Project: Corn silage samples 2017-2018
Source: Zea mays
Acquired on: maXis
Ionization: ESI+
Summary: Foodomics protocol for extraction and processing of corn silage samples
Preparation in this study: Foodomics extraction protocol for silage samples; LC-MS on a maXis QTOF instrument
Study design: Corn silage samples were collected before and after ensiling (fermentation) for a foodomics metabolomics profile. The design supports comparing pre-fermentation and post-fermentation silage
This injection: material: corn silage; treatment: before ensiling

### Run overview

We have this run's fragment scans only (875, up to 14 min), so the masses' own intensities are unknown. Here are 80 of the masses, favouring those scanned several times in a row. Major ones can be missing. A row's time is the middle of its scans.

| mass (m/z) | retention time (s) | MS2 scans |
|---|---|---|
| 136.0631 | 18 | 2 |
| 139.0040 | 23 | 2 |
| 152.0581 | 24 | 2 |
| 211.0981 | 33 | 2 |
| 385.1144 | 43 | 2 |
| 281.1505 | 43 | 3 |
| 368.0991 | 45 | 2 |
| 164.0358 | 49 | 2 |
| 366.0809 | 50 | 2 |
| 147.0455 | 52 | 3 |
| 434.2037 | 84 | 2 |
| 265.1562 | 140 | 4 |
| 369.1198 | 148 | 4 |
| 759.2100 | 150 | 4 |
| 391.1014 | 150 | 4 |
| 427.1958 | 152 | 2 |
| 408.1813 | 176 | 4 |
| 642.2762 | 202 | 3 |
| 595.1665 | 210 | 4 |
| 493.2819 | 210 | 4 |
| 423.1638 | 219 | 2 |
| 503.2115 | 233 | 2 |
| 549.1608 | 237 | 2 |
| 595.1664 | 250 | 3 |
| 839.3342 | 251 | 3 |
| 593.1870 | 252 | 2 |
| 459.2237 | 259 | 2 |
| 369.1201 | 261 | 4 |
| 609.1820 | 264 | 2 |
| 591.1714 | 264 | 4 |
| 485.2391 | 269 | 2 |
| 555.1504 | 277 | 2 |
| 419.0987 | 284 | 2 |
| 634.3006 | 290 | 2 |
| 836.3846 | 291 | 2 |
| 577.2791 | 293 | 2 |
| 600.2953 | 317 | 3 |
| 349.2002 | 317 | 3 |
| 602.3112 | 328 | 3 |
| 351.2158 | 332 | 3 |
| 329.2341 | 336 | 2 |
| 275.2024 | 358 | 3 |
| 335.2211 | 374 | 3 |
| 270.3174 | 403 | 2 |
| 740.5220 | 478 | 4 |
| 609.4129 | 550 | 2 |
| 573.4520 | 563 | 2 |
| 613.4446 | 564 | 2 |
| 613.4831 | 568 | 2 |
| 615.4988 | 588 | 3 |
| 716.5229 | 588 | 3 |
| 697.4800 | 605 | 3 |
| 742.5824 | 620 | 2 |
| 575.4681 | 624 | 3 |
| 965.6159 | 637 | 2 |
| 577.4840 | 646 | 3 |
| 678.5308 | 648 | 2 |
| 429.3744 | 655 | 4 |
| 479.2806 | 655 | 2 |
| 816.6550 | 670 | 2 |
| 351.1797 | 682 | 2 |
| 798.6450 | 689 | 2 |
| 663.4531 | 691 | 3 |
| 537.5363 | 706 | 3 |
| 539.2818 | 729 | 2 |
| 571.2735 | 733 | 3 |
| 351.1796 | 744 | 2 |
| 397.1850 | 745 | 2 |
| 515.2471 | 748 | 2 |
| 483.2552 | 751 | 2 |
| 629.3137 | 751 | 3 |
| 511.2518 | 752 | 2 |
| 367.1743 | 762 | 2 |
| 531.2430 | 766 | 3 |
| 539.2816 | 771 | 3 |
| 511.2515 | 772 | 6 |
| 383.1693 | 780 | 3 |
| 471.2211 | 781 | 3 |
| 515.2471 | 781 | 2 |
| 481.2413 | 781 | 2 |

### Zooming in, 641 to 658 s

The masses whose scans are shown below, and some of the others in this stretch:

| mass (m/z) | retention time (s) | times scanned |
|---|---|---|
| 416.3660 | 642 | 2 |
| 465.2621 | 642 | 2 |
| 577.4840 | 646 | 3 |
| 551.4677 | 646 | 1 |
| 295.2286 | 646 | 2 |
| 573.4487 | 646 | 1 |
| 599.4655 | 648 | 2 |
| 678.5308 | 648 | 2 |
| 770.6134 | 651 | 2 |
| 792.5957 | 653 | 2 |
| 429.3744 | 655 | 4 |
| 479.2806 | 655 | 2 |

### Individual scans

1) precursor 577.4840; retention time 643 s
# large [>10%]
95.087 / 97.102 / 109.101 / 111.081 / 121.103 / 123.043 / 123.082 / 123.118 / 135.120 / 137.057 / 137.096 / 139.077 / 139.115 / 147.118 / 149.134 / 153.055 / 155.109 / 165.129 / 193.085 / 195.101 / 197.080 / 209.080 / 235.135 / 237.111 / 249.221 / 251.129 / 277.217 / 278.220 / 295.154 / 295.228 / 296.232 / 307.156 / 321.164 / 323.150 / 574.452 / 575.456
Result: Ion formula probably C36H65O5+. The call may need more than this one scan. Confidence 0.54.
Peak assignments:
  295.228 C18H31O3+
  277.217 C18H29O2+
  251.129 C14H19O4+
  235.135 C14H19O3+
  165.129 C11H17O+
  155.109 C9H15O2+
  153.055 C8H9O3+
  149.134 C11H17+
  147.118 C11H15+
  139.115 C9H15O+
  139.077 C8H11O2+
  135.120 C10H15+
  123.118 C9H15+
  123.082 C8H11O+
  121.103 C9H13+
  111.081 C7H11O+
  109.101 C8H13+
  97.102 C7H13+
  95.087 C7H11+

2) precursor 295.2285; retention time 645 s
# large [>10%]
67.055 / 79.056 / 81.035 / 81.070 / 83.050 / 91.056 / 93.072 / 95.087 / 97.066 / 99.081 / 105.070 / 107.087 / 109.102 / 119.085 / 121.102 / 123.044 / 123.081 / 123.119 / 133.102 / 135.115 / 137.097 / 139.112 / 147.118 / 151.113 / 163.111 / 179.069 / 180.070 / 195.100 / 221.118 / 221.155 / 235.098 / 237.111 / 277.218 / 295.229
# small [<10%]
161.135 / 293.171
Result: The ion is C18H31O3+. Confidence 0.99.
Peak assignments:
  295.229 C18H31O3+ precursor
  277.218 C18H29O2+ loss of H2O
  221.155 C14H21O2+ loss of C4H10O
  161.135 C12H17+
  151.113 C10H15O+
  147.118 C11H15+
  139.112 C9H15O+
  137.097 C9H13O+
  133.102 C10H13+
  123.119 C9H15+
  123.081 C8H11O+
  123.044 C7H7O2+
  121.102 C9H13+
  109.102 C8H13+
  107.087 C8H11+
  105.070 C8H9+
  99.081 C6H11O+
  97.066 C6H9O+
  95.087 C7H11+
  93.072 C7H9+
  91.056 C7H7+
  83.050 C5H7O+
  81.070 C6H9+
  81.035 C5H5O+
  79.056 C6H7+
  67.055 C5H7+

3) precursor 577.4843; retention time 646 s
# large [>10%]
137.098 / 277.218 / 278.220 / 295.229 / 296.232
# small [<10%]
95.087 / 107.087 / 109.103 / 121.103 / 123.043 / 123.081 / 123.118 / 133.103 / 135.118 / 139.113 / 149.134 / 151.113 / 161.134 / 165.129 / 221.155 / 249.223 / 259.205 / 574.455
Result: Ion formula probably C36H65O5+. The call may need more than this one scan. Confidence 0.67.
Peak assignments:
  295.229 C18H31O3+
  277.218 C18H29O2+
  249.223 C17H29O+
  151.113 C10H15O+
  139.113 C9H15O+
  137.098 C9H13O+
  135.118 C10H15+
  121.103 C9H13+
  109.103 C8H13+
  95.087 C7H11+

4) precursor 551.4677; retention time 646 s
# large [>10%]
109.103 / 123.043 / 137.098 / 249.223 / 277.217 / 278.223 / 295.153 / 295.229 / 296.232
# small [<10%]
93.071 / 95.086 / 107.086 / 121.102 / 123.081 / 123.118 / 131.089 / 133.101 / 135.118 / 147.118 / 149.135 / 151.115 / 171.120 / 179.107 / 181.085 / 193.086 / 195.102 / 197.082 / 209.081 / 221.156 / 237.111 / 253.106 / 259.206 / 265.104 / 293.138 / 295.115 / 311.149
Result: Ion formula probably C34H63O5+. Confidence 0.52.
Peak assignments:
  295.229 C18H31O3+
  277.217 C18H29O2+
  259.206 C18H27O+
  249.223 C17H29O+
  221.156 C14H21O2+
  209.081 C11H13O4+
  197.082 C10H13O4+
  195.102 C11H15O3+
  171.120 C13H15+
  149.135 C11H17+
  137.098 C9H13O+
  135.118 C10H15+
  133.101 C10H13+
  123.118 C9H15+
  123.081 C8H11O+
  121.102 C9H13+
  109.103 C8H13+
  107.086 C8H11+
  95.086 C7H11+
  93.071 C7H9+

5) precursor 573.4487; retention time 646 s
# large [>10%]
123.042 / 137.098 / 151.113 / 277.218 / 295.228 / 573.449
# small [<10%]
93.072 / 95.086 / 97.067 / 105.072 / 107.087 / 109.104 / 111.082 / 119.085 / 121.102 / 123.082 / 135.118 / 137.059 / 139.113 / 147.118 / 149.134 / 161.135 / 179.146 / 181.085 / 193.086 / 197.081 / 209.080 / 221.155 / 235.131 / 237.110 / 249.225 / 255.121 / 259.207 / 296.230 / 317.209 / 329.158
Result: Fragments with one fitting formula: 161.135 C12H17+, 147.118 C11H15+, 135.118 C10H15+, 121.102 C9H13+, 109.104 C8H13+, 107.087 C8H11+, 95.086 C7H11+. No confident formula. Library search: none.

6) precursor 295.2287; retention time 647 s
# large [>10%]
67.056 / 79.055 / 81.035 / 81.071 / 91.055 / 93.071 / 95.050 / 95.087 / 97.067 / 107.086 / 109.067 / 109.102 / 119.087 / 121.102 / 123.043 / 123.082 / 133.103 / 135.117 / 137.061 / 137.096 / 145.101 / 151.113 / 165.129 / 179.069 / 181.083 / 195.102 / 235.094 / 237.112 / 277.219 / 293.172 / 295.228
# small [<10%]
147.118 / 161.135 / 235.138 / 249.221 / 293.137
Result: The ion is C18H31O3+. Confidence 0.99.
Peak assignments:
  295.228 C18H31O3+ precursor
  277.219 C18H29O2+ loss of H2O
  165.129 C11H17O+
  161.135 C12H17+
  151.113 C10H15O+
  147.118 C11H15+
  137.096 C9H13O+
  137.061 C8H9O2+
  133.103 C10H13+
  123.082 C8H11O+
  121.102 C9H13+
  119.087 C9H11+
  109.102 C8H13+
  109.067 C7H9O+
  107.086 C8H11+
  97.067 C6H9O+
  95.087 C7H11+
  95.050 C6H7O+
  93.071 C7H9+
  91.055 C7H7+
  81.071 C6H9+
  81.035 C5H5O+
  79.055 C6H7+
  67.056 C5H7+

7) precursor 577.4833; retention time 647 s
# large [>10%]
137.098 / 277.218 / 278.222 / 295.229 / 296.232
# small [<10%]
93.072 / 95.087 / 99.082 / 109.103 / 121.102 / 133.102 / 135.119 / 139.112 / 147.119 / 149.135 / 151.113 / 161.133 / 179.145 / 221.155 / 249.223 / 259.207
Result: Ion formula probably C36H65O5+. The call may need more than this one scan. Confidence 0.69.
Peak assignments:
  295.229 C18H31O3+
  277.218 C18H29O2+
  259.207 C18H27O+
  249.223 C17H29O+
  221.155 C14H21O2+
  179.145 C12H19O+
  151.113 C10H15O+
  149.135 C11H17+
  147.119 C11H15+
  139.112 C9H15O+
  137.098 C9H13O+
  135.119 C10H15+
  133.102 C10H13+
  121.102 C9H13+
  109.103 C8H13+

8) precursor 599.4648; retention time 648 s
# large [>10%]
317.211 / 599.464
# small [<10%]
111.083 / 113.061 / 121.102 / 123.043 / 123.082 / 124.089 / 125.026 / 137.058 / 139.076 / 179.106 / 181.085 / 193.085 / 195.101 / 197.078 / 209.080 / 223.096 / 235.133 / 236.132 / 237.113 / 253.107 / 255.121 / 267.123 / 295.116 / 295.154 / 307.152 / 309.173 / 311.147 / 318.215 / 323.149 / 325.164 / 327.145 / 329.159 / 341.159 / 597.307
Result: Tentative formulas, best first: C33H63N2O7+ 0.11. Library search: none.

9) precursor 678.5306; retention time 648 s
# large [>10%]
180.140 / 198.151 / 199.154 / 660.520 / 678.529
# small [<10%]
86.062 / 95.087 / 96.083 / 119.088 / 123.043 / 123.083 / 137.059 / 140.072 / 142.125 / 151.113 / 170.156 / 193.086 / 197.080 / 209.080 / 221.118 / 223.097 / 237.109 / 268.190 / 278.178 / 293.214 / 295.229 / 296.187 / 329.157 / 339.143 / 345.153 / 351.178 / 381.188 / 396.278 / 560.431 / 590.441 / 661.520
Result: Neutral losses: H2O to 660.520. Fragments with one fitting formula: 142.125 C8H16NO+, 123.083 C8H11O+. No confident formula. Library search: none.

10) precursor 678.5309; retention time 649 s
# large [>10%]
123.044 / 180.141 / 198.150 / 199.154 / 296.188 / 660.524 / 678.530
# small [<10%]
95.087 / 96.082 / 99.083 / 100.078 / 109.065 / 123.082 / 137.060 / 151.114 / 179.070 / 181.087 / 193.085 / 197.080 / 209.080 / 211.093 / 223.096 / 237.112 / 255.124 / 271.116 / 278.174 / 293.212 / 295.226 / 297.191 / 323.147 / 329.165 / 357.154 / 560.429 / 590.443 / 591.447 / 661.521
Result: Neutral losses: H2O to 660.524. Fragments with one fitting formula: 100.078 C5H10NO+, 96.082 C6H10N+. No confident formula. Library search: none.

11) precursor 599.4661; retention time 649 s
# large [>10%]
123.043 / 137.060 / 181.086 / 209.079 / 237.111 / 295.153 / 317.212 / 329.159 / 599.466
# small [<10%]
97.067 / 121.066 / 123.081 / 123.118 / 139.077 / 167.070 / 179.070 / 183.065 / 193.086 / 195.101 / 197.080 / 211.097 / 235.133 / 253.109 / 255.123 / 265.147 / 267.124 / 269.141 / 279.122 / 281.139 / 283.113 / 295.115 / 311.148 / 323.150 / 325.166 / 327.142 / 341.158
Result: Fragments with one fitting formula: 123.118 C9H15+, 97.067 C6H9O+. No confident formula. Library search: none.

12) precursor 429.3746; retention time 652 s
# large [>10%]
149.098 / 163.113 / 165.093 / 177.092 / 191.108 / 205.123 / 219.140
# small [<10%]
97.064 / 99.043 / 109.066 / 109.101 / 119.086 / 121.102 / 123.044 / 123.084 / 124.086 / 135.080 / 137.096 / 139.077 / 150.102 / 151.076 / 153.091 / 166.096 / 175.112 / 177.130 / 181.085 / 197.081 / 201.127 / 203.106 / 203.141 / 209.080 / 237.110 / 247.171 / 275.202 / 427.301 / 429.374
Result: The ion is C29H49O2+. Confidence 0.94. Likely class: Prenol lipids. This scan alone may not settle the call.
Peak assignments:
  429.374 C29H49O2+ precursor
  219.140 C14H19O2+
  205.123 C13H17O2+
  191.108 C12H15O2+
  177.092 C11H13O2+
  175.112 C12H15O+
  165.093 C10H13O2+
  163.113 C11H15O+
  151.076 C9H11O2+
  149.098 C10H13O+
  139.077 C8H11O2+
  137.096 C9H13O+
  123.044 C7H7O2+
  121.102 C9H13+
  109.101 C8H13+
  109.066 C7H9O+

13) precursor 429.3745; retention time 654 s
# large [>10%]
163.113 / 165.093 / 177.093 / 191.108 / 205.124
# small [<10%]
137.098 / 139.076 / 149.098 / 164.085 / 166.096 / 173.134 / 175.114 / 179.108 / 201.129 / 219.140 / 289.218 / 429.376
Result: Ion C29H49O2+, likely [M+H]+ of C29H48O2; structure open. Confidence 0.74. Likely class: Prenol lipids.
Peak assignments:
  429.376 C29H49O2+ precursor
  219.140 C14H19O2+
  205.124 C13H17O2+
  191.108 C12H15O2+
  177.093 C11H13O2+
  175.114 C12H15O+
  165.093 C10H13O2+
  163.113 C11H15O+
  149.098 C10H13O+
  137.098 C9H13O+

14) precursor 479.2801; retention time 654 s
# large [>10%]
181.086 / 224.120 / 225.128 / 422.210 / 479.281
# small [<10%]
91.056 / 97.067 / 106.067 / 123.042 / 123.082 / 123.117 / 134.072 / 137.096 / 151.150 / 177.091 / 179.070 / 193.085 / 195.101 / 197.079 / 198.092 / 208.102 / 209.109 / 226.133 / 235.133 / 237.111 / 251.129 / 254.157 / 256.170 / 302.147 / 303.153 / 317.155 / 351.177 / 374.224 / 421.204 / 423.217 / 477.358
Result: Neutral losses: C4H8 to 423.217. Fragments with one fitting formula: 151.150 C11H19+, 106.067 C7H8N+, 91.056 C7H7+. No confident formula. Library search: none.

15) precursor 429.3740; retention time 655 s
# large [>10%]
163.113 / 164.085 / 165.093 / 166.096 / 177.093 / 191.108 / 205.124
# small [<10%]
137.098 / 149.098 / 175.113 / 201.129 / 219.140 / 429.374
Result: Ion C29H49O2+, likely [M+H]+ of C29H48O2; structure open. Confidence 0.74. Likely class: Prenol lipids.
Peak assignments:
  429.374 C29H49O2+ precursor
  219.140 C14H19O2+
  205.124 C13H17O2+
  191.108 C12H15O2+
  177.093 C11H13O2+
  175.113 C12H15O+
  165.093 C10H13O2+
  163.113 C11H15O+
  149.098 C10H13O+
  137.098 C9H13O+

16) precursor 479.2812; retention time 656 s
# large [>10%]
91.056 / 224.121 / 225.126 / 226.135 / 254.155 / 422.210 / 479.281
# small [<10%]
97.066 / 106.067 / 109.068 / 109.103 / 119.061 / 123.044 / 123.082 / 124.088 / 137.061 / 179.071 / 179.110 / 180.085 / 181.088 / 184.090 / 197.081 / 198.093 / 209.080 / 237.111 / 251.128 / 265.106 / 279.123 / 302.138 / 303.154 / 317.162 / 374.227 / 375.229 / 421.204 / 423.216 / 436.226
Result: Fragments with one fitting formula: 109.103 C8H13+, 106.067 C7H8N+, 91.056 C7H7+. No confident formula. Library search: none.

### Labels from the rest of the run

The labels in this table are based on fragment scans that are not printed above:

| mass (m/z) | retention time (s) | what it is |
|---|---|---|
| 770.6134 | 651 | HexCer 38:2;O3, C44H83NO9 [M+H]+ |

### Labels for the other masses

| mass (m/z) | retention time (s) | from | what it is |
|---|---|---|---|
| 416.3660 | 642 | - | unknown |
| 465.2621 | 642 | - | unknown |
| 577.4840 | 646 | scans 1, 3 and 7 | tentatively C36H65O5+ |
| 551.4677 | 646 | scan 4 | tentatively C34H63O5+ |
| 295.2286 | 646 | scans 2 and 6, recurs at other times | C18H31O3+ (perhaps background, or a peak's tail) |
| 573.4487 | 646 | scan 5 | unknown |
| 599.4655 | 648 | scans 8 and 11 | unknown |
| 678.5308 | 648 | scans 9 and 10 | unknown |
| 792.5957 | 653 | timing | probably [M+Na]+ of the molecule that gives 770.6134 (HexCer 38:2;O3) |
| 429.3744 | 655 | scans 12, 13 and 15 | probably C29H48O2 [M+H]+ |
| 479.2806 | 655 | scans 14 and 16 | unknown |

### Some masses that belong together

- At 651 s, 2 masses probably come from one molecule, HexCer 38:2;O3 (C44H83NO9): 770.6134 [M+H]+ and 792.5957 [M+Na]+.